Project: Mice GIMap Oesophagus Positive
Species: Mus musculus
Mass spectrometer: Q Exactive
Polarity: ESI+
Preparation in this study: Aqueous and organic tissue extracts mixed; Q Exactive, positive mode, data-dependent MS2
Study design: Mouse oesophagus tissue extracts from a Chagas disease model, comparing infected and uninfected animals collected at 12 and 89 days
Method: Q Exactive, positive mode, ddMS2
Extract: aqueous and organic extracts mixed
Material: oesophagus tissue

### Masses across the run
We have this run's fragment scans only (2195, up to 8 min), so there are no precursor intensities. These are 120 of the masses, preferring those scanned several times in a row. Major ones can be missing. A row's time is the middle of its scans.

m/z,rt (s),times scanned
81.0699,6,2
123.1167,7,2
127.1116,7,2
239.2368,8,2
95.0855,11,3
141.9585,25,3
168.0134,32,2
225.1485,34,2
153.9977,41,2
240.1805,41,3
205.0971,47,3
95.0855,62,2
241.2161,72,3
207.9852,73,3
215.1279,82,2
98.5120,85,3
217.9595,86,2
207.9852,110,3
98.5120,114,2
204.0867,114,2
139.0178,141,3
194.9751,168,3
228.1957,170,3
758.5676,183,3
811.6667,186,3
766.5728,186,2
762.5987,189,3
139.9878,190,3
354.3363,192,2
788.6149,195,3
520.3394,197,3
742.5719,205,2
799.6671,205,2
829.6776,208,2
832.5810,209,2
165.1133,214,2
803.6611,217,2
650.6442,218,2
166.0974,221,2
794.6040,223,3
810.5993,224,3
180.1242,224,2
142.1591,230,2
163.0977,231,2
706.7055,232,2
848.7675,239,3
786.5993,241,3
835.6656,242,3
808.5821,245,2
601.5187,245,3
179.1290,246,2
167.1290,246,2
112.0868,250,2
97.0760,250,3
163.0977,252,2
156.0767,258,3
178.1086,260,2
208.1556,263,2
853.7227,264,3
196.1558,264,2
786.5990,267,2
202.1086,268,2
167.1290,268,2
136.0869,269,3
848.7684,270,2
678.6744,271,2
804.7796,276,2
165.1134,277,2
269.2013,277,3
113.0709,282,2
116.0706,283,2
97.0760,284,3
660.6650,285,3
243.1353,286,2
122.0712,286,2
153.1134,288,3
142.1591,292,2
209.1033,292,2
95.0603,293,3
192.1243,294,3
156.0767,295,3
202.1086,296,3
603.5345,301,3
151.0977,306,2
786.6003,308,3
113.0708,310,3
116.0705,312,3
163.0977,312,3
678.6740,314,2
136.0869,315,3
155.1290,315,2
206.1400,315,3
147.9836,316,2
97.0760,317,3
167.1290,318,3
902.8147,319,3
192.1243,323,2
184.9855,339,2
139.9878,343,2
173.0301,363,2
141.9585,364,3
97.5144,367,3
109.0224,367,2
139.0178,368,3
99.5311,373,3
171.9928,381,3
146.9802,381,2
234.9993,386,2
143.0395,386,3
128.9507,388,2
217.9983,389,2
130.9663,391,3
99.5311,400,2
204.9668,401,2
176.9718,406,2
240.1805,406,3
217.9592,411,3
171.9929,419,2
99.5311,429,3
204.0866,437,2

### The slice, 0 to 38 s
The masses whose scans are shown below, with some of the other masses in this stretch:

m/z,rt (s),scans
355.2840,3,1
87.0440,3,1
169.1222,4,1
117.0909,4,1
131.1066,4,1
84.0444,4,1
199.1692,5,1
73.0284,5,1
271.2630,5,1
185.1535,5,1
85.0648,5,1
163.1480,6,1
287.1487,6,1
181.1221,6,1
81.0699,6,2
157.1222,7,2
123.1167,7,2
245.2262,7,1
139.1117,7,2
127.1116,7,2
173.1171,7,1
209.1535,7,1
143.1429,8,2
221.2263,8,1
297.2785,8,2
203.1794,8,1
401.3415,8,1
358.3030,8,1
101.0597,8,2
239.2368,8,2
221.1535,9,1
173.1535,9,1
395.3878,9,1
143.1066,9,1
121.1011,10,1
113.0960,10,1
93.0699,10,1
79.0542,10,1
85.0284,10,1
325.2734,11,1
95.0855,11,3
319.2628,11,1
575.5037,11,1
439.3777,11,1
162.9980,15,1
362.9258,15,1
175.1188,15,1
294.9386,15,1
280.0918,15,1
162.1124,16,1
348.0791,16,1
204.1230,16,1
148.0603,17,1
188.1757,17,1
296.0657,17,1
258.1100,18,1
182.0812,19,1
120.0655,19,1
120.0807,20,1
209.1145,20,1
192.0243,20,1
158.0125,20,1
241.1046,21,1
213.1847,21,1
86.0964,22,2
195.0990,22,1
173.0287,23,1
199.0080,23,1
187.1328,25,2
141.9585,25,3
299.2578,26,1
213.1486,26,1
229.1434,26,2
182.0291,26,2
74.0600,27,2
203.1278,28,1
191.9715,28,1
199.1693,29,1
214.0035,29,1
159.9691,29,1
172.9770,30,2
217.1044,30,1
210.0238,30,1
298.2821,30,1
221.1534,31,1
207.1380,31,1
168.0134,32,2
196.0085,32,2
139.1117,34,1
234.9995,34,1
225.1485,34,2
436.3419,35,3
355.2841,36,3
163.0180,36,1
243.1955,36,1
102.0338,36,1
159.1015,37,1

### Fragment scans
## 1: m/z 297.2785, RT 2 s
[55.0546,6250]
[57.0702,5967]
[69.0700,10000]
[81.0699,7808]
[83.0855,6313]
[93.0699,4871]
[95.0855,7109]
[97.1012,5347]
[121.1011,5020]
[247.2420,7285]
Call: A weak lead: FA 18:1 methyl ester, C19H36O2, [M+H]+. (p = 0.65).
Assigned peaks:
  247.2420 C18H31+
  121.1011 C9H13+
  97.1012 C7H13+
  95.0855 C7H11+
  93.0699 C7H9+
  83.0855 C6H11+
  81.0699 C6H9+
  69.0700 C5H9+
  57.0702 C4H9+
  55.0546 C4H7+

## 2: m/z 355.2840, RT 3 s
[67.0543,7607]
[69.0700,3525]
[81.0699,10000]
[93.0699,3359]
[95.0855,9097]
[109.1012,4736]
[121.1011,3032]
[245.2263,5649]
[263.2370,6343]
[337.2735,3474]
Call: Ion C21H39O4+, likely [M+H]+ of C21H38O4; structure open. (p = 0.97).
Assigned peaks:
  337.2735 C21H37O3+
  263.2370 C18H31O+
  245.2263 C18H29+
  121.1011 C9H13+
  109.1012 C8H13+
  95.0855 C7H11+
  93.0699 C7H9+
  81.0699 C6H9+
  69.0700 C5H9+
  67.0543 C5H7+

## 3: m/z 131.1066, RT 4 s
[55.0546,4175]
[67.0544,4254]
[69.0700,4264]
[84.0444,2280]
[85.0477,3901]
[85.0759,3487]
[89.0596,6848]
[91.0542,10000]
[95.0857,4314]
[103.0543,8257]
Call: Ion C7H15O2+, likely [M+H]+ of C7H14O2; structure open.

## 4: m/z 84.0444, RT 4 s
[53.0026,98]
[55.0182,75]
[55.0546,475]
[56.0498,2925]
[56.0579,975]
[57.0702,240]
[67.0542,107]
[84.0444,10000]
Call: Ion C4H6NO+, likely [M+H]+ of C4H5NO; structure open. (p = 0.85).
Assigned peaks:
  84.0444 precursor
  56.0498 C3H6N+

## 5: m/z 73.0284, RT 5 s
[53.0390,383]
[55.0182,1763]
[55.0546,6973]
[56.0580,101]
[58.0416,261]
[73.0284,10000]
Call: Ion C3H5O2+, likely [M+H]+ of C3H4O2; structure open.

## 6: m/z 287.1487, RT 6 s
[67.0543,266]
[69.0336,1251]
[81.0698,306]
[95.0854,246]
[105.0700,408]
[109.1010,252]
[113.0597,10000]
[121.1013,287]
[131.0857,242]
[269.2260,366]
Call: Tentatively C=C(C)C(=O)OCCOCCOCCOC(=O)C(=C)C (C14H22O6, [M+H]+). (p = 0.68).
Possible structures for C14H22O6 [M+H]+ (probability):
  C=C(C)C(=O)OCCOCCOCCOC(=O)C(=C)C (0.68)
  other (0.32)
Assigned peaks:
  113.0597 C6H9O2+
  105.0700 C8H9+
  69.0336 C4H5O+

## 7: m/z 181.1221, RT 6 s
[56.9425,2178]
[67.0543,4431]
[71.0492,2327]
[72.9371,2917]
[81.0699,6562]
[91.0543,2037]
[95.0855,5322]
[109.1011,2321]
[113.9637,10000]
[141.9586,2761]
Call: Ion formula probably C11H17O2+. (p = 0.73).
Assigned peaks:
  109.1011 C8H13+
  95.0855 C7H11+
  91.0543 C7H7+
  81.0699 C6H9+
  71.0492 C4H7O+
  67.0543 C5H7+

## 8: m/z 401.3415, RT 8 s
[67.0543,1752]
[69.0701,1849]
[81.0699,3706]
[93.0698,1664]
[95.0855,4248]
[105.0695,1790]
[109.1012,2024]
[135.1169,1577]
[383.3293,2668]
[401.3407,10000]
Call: [M+H]+ of C27H44O2; a weak lead is 7-Oxocholesterol, CC(C)CCCC(C)C1CCC2C3C(=O)C=C4CC(O)CCC4(C)C3CCC12C or something close to it. (p = 0.61).
Assigned peaks:
  401.3407 precursor
  135.1169 C10H15+
  109.1012 C8H13+
  105.0695 C8H9+
  95.0855 C7H11+
  93.0698 C7H9+
  81.0699 C6H9+
  69.0701 C5H9+
  67.0543 C5H7+

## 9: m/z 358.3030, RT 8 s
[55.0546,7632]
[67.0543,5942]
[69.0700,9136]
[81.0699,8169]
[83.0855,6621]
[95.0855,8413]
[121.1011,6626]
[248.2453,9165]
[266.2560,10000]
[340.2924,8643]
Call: Ion formula probably C21H41O4+. What was isolated is the M+1 isotope of that ion. (p = 0.80)

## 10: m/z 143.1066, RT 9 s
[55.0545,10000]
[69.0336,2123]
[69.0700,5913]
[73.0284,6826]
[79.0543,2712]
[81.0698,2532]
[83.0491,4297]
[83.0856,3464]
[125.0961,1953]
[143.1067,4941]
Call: Ion C8H15O2+, likely [M+H]+ of C8H14O2; structure open. (p = 0.73). Likely class: Lactones.
Possible structures for C8H14O2 [M+H]+ (probability):
  gamma-Octanolactone, CCCCC1CCC(=O)O1 (0.21)
  CCCC1CCCC(=O)O1 (0.15)
  5-butan-2-yloxolan-2-one, CCC(C)C1CCC(=O)O1 (0.03)
  other (0.61)
Assigned peaks:
  143.1067 precursor
  125.0961 C8H13O+
  83.0856 C6H11+
  83.0491 C5H7O+
  81.0698 C6H9+
  79.0543 C6H7+
  73.0284 C3H5O2+
  69.0700 C5H9+
  69.0336 C4H5O+
  55.0545 C4H7+

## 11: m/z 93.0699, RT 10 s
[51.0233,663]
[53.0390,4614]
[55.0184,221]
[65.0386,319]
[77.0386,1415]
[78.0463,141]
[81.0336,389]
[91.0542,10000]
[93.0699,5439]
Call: The ion is C7H9+.

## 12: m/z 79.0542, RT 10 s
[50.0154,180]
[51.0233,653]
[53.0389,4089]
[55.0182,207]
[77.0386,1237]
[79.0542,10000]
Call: The ion is C6H7+. (p = 1.00).
Assigned peaks:
  79.0542 precursor
  53.0389 C4H5+
  51.0233 C4H3+

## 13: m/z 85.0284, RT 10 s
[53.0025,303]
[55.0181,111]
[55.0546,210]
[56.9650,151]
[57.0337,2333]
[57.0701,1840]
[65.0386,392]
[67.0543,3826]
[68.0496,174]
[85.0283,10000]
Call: The ion is C4H5O2+. Possibly formed in the source.

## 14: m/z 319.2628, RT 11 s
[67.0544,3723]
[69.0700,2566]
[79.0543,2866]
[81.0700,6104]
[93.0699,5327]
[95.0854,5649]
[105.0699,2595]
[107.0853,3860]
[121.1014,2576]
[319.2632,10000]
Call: A weak lead: FA 20:3;O methyl ester, C21H36O3, [M+H-H2O]+. (p = 0.72).
Assigned peaks:
  319.2632 precursor
  121.1014 C9H13+
  107.0853 C8H11+
  105.0699 C8H9+
  95.0854 C7H11+
  93.0699 C7H9+
  81.0700 C6H9+
  79.0543 C6H7+
  69.0700 C5H9+
  67.0544 C5H7+

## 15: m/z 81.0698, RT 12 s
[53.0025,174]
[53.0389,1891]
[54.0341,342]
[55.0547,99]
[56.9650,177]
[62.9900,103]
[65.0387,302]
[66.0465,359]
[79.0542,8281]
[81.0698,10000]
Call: The ion is C6H9+.

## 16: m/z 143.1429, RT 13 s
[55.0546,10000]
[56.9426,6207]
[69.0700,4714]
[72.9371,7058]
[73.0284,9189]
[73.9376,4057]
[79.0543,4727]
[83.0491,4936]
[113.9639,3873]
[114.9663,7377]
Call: Ion C9H19O+, likely [M+H]+ of C9H18O; structure open. Some main peaks are unassigned, so the spectrum may be mixed.

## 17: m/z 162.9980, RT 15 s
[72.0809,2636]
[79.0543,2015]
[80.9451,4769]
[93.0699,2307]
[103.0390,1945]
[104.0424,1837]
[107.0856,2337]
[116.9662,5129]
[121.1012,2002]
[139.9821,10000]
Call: Unknown.

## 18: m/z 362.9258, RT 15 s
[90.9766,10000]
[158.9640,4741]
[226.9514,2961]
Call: Likely salt cluster ion. (p = 0.80)

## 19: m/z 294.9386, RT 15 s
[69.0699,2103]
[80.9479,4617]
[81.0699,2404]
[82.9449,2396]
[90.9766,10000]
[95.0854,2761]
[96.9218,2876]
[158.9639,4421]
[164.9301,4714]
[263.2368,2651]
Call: Small ions: 81.0699 C6H9+, 69.0699 C5H9+.

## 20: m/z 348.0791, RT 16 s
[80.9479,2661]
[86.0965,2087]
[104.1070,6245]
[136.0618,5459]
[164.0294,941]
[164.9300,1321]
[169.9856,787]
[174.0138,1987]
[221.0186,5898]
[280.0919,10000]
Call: Small ions: 136.0618 C5H6N5+, 104.1070 C5H14NO+, 86.0965 C5H12N+.

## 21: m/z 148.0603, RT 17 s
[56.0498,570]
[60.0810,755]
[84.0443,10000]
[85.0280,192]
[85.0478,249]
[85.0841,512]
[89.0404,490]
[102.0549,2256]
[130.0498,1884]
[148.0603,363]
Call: C5H9NO4, seen as [M+H]+. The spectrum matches glutamic acid, NC(CCC(=O)O)C(=O)O (MSI level 2). Class: Organic acids and derivatives > Carboxylic acids and derivatives.
Assigned peaks:
  148.0603 precursor
  130.0498 C5H8NO3+
  102.0549 C4H8NO2+
  85.0280 C4H5O2+
  84.0443 C4H6NO+
  56.0498 C3H6N+

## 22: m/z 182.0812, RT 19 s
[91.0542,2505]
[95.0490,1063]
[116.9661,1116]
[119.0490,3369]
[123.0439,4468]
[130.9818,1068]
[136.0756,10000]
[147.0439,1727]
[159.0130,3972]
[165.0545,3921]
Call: [M+H]+ of C9H11NO3, probably Tyrosine, NC(Cc1ccc(O)cc1)C(=O)O. (p = 0.87). Likely class: Carboxylic acids and derivatives.
Possible structures for C9H11NO3 [M+H]+ (probability):
  Tyrosine, NC(Cc1ccc(O)cc1)C(=O)O (0.87)
  other (0.13)
Assigned peaks:
  165.0545 C9H9O3+
  147.0439 C9H7O2+
  136.0756 C8H10NO+ tyrosine immonium
  123.0439 C7H7O2+
  119.0490 C8H7O+
  95.0490 C6H7O+ (*c1ccc(O)cc1)
  91.0542 C7H7+ benzyl/tropylium

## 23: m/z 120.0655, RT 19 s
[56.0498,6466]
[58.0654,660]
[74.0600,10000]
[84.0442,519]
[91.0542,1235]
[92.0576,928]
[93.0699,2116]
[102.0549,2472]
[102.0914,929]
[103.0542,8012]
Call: [M+H]+ of C4H9NO3, probably threonine, CC(O)C(N)C(=O)O. (p = 0.77). Likely class: Carboxylic acids and derivatives.
Possible structures for C4H9NO3 [M+H]+ (probability):
  threonine, CC(O)C(N)C(=O)O (0.77)
  Homoserine, NC(CCO)C(=O)O (0.05)
  other (0.18)
Assigned peaks:
  102.0549 C4H8NO2+
  84.0442 C4H6NO+
  74.0600 C3H8NO+
  58.0654 C3H8N+
  56.0498 C3H6N+

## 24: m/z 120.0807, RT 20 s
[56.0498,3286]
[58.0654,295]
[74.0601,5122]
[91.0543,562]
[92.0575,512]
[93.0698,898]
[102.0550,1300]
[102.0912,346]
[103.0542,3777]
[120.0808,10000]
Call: The ion is C8H10N+. (p = 1.00).
Assigned peaks:
  120.0808 precursor
  103.0542 C8H7+
  93.0698 C7H9+
  91.0543 C7H7+
  56.0498 C3H6N+

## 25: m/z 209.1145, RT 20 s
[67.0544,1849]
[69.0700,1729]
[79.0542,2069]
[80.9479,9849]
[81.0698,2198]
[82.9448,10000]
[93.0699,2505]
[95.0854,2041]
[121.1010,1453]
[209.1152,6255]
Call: Ion C10H18NaO3+, likely [M+Na]+ of C10H18O3; structure open. This ion alone may not settle the call. (p = 0.92).
Assigned peaks:
  209.1152 precursor
  121.1010 C9H13+
  95.0854 C7H11+
  93.0699 C7H9+
  81.0698 C6H9+
  79.0542 C6H7+
  69.0700 C5H9+
  67.0544 C5H7+

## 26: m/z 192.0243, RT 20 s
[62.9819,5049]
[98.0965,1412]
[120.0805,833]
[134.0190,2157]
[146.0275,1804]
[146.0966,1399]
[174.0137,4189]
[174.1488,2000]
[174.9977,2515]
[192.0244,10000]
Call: Comes out with scan 21, and the two masses fit one molecule, C5H9NO4, as [M+H]+ there and [M+2Na-H]+ here. Without that clue: Mass differences fit NH3 to 174.9977, H2O to 174.0137, C5H7NO3 to 62.9819.

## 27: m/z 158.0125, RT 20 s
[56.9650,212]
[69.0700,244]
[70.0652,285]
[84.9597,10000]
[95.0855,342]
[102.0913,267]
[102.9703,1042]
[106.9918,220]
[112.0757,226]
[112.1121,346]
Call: Likely inorganic or metal-containing ion. (p = 0.80)

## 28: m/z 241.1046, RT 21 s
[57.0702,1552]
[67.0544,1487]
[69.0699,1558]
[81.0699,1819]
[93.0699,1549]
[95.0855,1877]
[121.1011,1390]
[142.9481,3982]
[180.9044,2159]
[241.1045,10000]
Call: The ion is C10H18NaO5+. This ion alone may not settle the call. (p = 0.97).
Assigned peaks:
  241.1045 precursor
  121.1011 C9H13+
  95.0855 C7H11+
  93.0699 C7H9+
  81.0699 C6H9+
  69.0699 C5H9+
  67.0544 C5H7+
  57.0702 C4H9+

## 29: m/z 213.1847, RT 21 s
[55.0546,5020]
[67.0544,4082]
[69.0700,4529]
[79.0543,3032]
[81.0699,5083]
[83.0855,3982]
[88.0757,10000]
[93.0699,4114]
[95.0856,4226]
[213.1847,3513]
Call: Small ions: 95.0856 C7H11+, 83.0855 C6H11+, 81.0699 C6H9+, 69.0700 C5H9+, 67.0544 C5H7+, 55.0546 C4H7+.

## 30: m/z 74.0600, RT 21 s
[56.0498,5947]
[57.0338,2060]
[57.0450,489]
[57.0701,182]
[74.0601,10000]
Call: Ion C3H8NO+, likely [M+H]+ of C3H7NO; structure open. (p = 0.92).
Possible structures for C3H7NO [M+H]+ (probability):
  Aminoacetone, CC(=O)CN (0.32)
  other (0.68)
Assigned peaks:
  74.0601 precursor
  57.0338 C3H5O+
  56.0498 C3H6N+

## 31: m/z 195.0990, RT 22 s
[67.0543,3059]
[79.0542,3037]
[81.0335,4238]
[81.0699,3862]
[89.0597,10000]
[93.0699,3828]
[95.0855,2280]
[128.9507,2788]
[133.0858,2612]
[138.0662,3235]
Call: Ion formula probably C9H16NaO3+. This ion alone may not settle the call. (p = 0.85).
Assigned peaks:
  133.0858 C6H13O3+
  95.0855 C7H11+
  93.0699 C7H9+
  89.0597 C4H9O2+
  81.0699 C6H9+
  81.0335 C5H5O+
  79.0542 C6H7+
  67.0543 C5H7+

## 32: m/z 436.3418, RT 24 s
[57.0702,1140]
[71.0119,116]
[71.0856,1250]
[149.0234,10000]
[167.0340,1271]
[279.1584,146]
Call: Ion C26H46NO4+, likely [M+NH4]+ of C26H42O4; structure open. (p = 0.93).
Possible structures for C26H42O4 [M+NH4]+ (probability):
  Dinonyl phthalate, CCCCCCCCCOC(=O)c1ccccc1C(=O)OCCCCCCCCC (0.11)
  Octyl decyl phthalate, CCCCCCCCCCOC(=O)c1ccccc1C(=O)OCCCCCCCC (0.05)
  1-O-heptyl 2-O-undecyl benzene-1,2-dicarboxylate, CCCCCCCCCCCOC(=O)c1ccccc1C(=O)OCCCCCCC (0.04)
  bis(2-ethylheptyl) benzene-1,2-dicarboxylate, CCCCCC(CC)COC(=O)c1ccccc1C(=O)OCC(CC)CCCCC (0.03)
  other (0.77)
Assigned peaks:
  167.0340 C8H7O4+
  149.0234 C8H5O3+
  71.0856 C5H11+
  57.0702 C4H9+

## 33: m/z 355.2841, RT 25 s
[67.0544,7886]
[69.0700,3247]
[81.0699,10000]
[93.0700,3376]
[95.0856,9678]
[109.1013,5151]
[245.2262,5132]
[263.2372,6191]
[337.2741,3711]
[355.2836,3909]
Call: Ion C21H39O4+, likely [M+H]+ of C21H38O4; structure open. (p = 0.97).
Assigned peaks:
  355.2836 precursor
  337.2741 C21H37O3+
  263.2372 C18H31O+
  245.2262 C18H29+
  109.1013 C8H13+
  95.0856 C7H11+
  93.0700 C7H9+
  81.0699 C6H9+
  69.0700 C5H9+
  67.0544 C5H7+

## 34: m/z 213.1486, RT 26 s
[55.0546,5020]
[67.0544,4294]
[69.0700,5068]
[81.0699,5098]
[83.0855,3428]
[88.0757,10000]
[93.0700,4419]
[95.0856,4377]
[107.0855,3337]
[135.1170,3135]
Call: Small ions: 135.1170 C10H15+, 107.0855 C8H11+, 95.0856 C7H11+, 93.0700 C7H9+, 83.0855 C6H11+, 81.0699 C6H9+, 69.0700 C5H9+, 67.0544 C5H7+, 55.0546 C4H7+.

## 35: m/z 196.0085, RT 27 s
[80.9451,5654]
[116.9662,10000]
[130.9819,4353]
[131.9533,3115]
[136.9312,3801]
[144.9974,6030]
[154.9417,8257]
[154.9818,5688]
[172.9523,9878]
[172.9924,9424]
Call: Likely inorganic or metal-containing ion. (p = 0.80)

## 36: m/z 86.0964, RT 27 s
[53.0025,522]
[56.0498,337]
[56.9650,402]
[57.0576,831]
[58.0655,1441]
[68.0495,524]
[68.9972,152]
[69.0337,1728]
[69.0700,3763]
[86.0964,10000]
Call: Ion C5H12N+, likely [M+H]+ of C5H11N; structure open. (p = 0.80).
Possible structures for C5H11N [M+H]+ (probability):
  pentan-2-imine, CCCC(C)=N (0.11)
  Piperidine, C1CCNCC1 (0.10)
  other (0.79)
Assigned peaks:
  86.0964 precursor
  69.0700 C5H9+
  58.0655 C3H8N+
  56.0498 C3H6N+

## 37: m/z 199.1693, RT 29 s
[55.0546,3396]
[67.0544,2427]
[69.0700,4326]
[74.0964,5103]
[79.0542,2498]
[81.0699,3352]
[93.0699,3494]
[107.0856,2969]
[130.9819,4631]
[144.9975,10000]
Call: The ion is C12H23O2+. (p = 0.99).
Assigned peaks:
  107.0856 C8H11+
  93.0699 C7H9+
  81.0699 C6H9+
  79.0542 C6H7+
  69.0700 C5H9+
  67.0544 C5H7+
  55.0546 C4H7+

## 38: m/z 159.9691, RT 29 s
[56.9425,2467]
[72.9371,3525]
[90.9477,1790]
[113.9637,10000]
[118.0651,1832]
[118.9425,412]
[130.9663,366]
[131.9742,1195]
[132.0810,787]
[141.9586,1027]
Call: Likely inorganic or metal-containing ion. (p = 0.80)

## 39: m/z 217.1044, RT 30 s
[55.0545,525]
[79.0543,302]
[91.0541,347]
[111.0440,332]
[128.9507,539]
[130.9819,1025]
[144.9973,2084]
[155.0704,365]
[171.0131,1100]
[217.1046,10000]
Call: Ion formula probably C8H18NaO5+. This scan alone may not settle the call.

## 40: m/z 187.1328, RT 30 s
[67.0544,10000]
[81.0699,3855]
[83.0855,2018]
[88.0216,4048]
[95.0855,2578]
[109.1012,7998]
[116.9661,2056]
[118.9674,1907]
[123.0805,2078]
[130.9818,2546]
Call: Comes out with scan 25, and the two masses fit one molecule, C10H18O3, as [M+Na]+ there and [M+H]+ here. The ion is then C10H19O3+.
Possible structures for C10H18O3 [M+H]+ (probability):
  10-oxocapric acid, O=CCCCCCCCCC(=O)O (0.06)
  9-oxo capric acid, CC(=O)CCCCCCCC(=O)O (0.05)
  Methyl 9-oxononanoate, COC(=O)CCCCCCCC=O (0.04)
  other (0.85)
Assigned peaks:
  123.0805 C8H11O+
  109.1012 C8H13+
  95.0855 C7H11+
  83.0855 C6H11+
  81.0699 C6H9+
  67.0544 C5H7+

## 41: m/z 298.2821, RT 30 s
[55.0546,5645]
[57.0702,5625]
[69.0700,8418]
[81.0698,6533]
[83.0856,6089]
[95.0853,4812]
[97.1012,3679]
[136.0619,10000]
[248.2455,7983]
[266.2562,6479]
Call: The ion is C19H37O2+. (p = 0.98) Likely class: Fatty Acyls. What was isolated is the M+1 isotope of that ion.

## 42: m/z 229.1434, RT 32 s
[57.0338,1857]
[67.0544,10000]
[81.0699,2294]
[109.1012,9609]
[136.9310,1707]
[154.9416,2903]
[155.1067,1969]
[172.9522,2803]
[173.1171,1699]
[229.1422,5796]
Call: Ion C12H21O4+, likely [M+H]+ of C12H20O4; structure open. This scan alone may not settle the call. (p = 0.73).
Assigned peaks:
  229.1422 precursor
  173.1171 C9H17O3+
  155.1067 C9H15O2+
  109.1012 C8H13+
  81.0699 C6H9+
  67.0544 C5H7+
  57.0338 C3H5O+

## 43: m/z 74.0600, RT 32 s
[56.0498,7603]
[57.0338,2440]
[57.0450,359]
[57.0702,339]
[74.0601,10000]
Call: Ion C3H8NO+, likely [M+H]+ of C3H7NO; structure open. (p = 0.92).
Possible structures for C3H7NO [M+H]+ (probability):
  Aminoacetone, CC(=O)CN (0.32)
  other (0.68)
Assigned peaks:
  74.0601 precursor
  57.0338 C3H5O+
  56.0498 C3H6N+

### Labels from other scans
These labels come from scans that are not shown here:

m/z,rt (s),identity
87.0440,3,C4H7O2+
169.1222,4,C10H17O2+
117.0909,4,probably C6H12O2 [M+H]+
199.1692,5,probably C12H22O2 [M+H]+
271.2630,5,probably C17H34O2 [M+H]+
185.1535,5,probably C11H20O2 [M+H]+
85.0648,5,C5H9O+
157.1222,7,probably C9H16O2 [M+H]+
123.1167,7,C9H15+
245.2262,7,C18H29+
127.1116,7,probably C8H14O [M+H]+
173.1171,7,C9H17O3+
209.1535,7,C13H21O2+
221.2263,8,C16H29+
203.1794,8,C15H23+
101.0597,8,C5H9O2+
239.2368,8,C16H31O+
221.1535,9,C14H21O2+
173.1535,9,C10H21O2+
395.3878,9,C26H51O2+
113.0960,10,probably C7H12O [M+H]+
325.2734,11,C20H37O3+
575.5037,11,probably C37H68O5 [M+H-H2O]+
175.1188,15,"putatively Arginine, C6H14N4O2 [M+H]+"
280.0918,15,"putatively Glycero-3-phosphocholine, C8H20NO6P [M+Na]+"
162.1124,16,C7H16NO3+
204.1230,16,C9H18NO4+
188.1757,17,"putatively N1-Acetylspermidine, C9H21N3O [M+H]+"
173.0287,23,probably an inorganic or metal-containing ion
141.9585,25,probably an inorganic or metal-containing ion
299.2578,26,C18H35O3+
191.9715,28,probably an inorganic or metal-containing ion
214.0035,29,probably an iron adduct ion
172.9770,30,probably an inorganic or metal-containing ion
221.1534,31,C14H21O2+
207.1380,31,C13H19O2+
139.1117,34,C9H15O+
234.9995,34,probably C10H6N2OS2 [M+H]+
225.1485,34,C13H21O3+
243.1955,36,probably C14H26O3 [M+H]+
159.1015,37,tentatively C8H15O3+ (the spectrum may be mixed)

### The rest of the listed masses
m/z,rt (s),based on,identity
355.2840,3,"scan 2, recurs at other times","probably C21H38O4 [M+H]+ (perhaps background, or a peak's tail)"
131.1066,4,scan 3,probably C7H14O2 [M+H]+
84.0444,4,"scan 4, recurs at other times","probably C4H5NO [M+H]+ (perhaps background, or a peak's tail)"
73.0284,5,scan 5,probably C3H4O2 [M+H]+
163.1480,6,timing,probably [M+H-2H2O]+ of the molecule that gives 199.1692 (C12H22O2)
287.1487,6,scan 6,"tentatively C=C(C)C(=O)OCCOCCOCCOC(=O)C(=C)C, C14H22O6 [M+H]+, usually a lab contaminant"
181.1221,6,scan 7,tentatively C11H17O2+
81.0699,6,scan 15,probably C6H9+
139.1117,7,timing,probably [M+H-H2O]+ of the molecule that gives 157.1222 (C9H16O2)
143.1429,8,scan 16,probably C9H18O [M+H]+ (the spectrum may be mixed)
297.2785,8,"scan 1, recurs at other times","tentatively FA 18:1 methyl ester, C19H36O2 [M+H]+ (perhaps background, or a peak's tail)"
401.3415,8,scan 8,"tentatively 7-Oxocholesterol or an isomer, C27H44O2 [M+H]+"
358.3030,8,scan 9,perhaps an isotope peak of C21H41O4+
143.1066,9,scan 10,probably C8H14O2 [M+H]+
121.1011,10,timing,probably [M+H-2H2O]+ of the molecule that gives 157.1222 (C9H16O2)
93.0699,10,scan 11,probably C7H9+
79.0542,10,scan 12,C6H7+
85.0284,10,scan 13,probably C4H5O2+
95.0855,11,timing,probably [M+H-H2O]+ of the molecule that gives 113.0960 (C7H12O)
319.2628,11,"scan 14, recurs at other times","tentatively FA 20:3;O methyl ester, C21H36O3 [M+H-H2O]+ (perhaps background, or a peak's tail)"
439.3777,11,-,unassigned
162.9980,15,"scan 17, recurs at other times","unassigned (perhaps background, or a peak's tail)"
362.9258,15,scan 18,probably a salt cluster ion
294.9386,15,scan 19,unassigned
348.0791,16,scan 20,unassigned
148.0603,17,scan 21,"putatively glutamic acid, C5H9NO4 [M+H]+"
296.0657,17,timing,probably [M+K]+ of the molecule that gives 280.0918 (putatively Glycero-3-phosphocholine)
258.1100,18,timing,probably [M+H]+ of the molecule that gives 280.0918 (putatively Glycero-3-phosphocholine)
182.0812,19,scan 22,"likely Tyrosine, C9H11NO3 [M+H]+"
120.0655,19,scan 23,"likely threonine, C4H9NO3 [M+H]+"
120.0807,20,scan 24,C8H10N+
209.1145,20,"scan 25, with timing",probably [M+Na]+ of the molecule that gives 187.1328 (C10H18O3)
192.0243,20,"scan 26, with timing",probably [M+2Na-H]+ of the molecule that gives 148.0603 (putatively glutamic acid)
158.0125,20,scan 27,probably an inorganic or metal-containing ion
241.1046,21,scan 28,probably C10H18NaO5+
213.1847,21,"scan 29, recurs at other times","unassigned (perhaps background, or a peak's tail)"
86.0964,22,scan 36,probably C5H11N [M+H]+
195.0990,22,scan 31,tentatively C9H16NaO3+
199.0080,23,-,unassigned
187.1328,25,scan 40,probably C10H18O3 [M+H]+
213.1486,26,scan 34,unassigned
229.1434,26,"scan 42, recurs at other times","probably C12H20O4 [M+H]+ (perhaps background, or a peak's tail)"
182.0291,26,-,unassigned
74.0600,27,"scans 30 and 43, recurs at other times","probably C3H7NO [M+H]+ (perhaps background, or a peak's tail)"
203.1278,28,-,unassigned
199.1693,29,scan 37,C12H23O2+
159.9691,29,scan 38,probably an inorganic or metal-containing ion
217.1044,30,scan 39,tentatively C8H18NaO5+
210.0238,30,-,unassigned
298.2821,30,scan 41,perhaps an isotope peak of C19H37O2+
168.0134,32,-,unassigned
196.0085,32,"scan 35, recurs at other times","probably an inorganic or metal-containing ion (perhaps background, or a peak's tail)"
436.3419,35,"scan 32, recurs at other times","probably C26H42O4 [M+NH4]+ (perhaps background, or a peak's tail)"
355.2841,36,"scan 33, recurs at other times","probably C21H38O4 [M+H]+ (perhaps background, or a peak's tail)"
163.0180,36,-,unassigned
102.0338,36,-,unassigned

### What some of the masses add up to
- At 5 s, 2 masses probably come from one molecule, C12H22O2: 199.1692 [M+H]+ and 163.1480 [M+H-2H2O]+.
- At 7 s, 3 masses probably come from one molecule, C9H16O2: 157.1222 [M+H]+, 139.1117 [M+H-H2O]+ and 121.1011 [M+H-2H2O]+.
- At 10 s, 2 masses probably come from one molecule, C7H12O: 113.0960 [M+H]+ and 95.0855 [M+H-H2O]+.
- At 15 s, 3 masses probably come from one molecule, putatively Glycero-3-phosphocholine (C8H20NO6P): 280.0918 [M+Na]+, 258.1100 [M+H]+ and 296.0657 [M+K]+.
- At 17 s, 2 masses probably come from one molecule, putatively glutamic acid (C5H9NO4): 148.0603 [M+H]+ and 192.0243 [M+2Na-H]+.
- At 25 s, 2 masses probably come from one molecule, C10H18O3: 187.1328 [M+H]+ and 209.1145 [M+Na]+.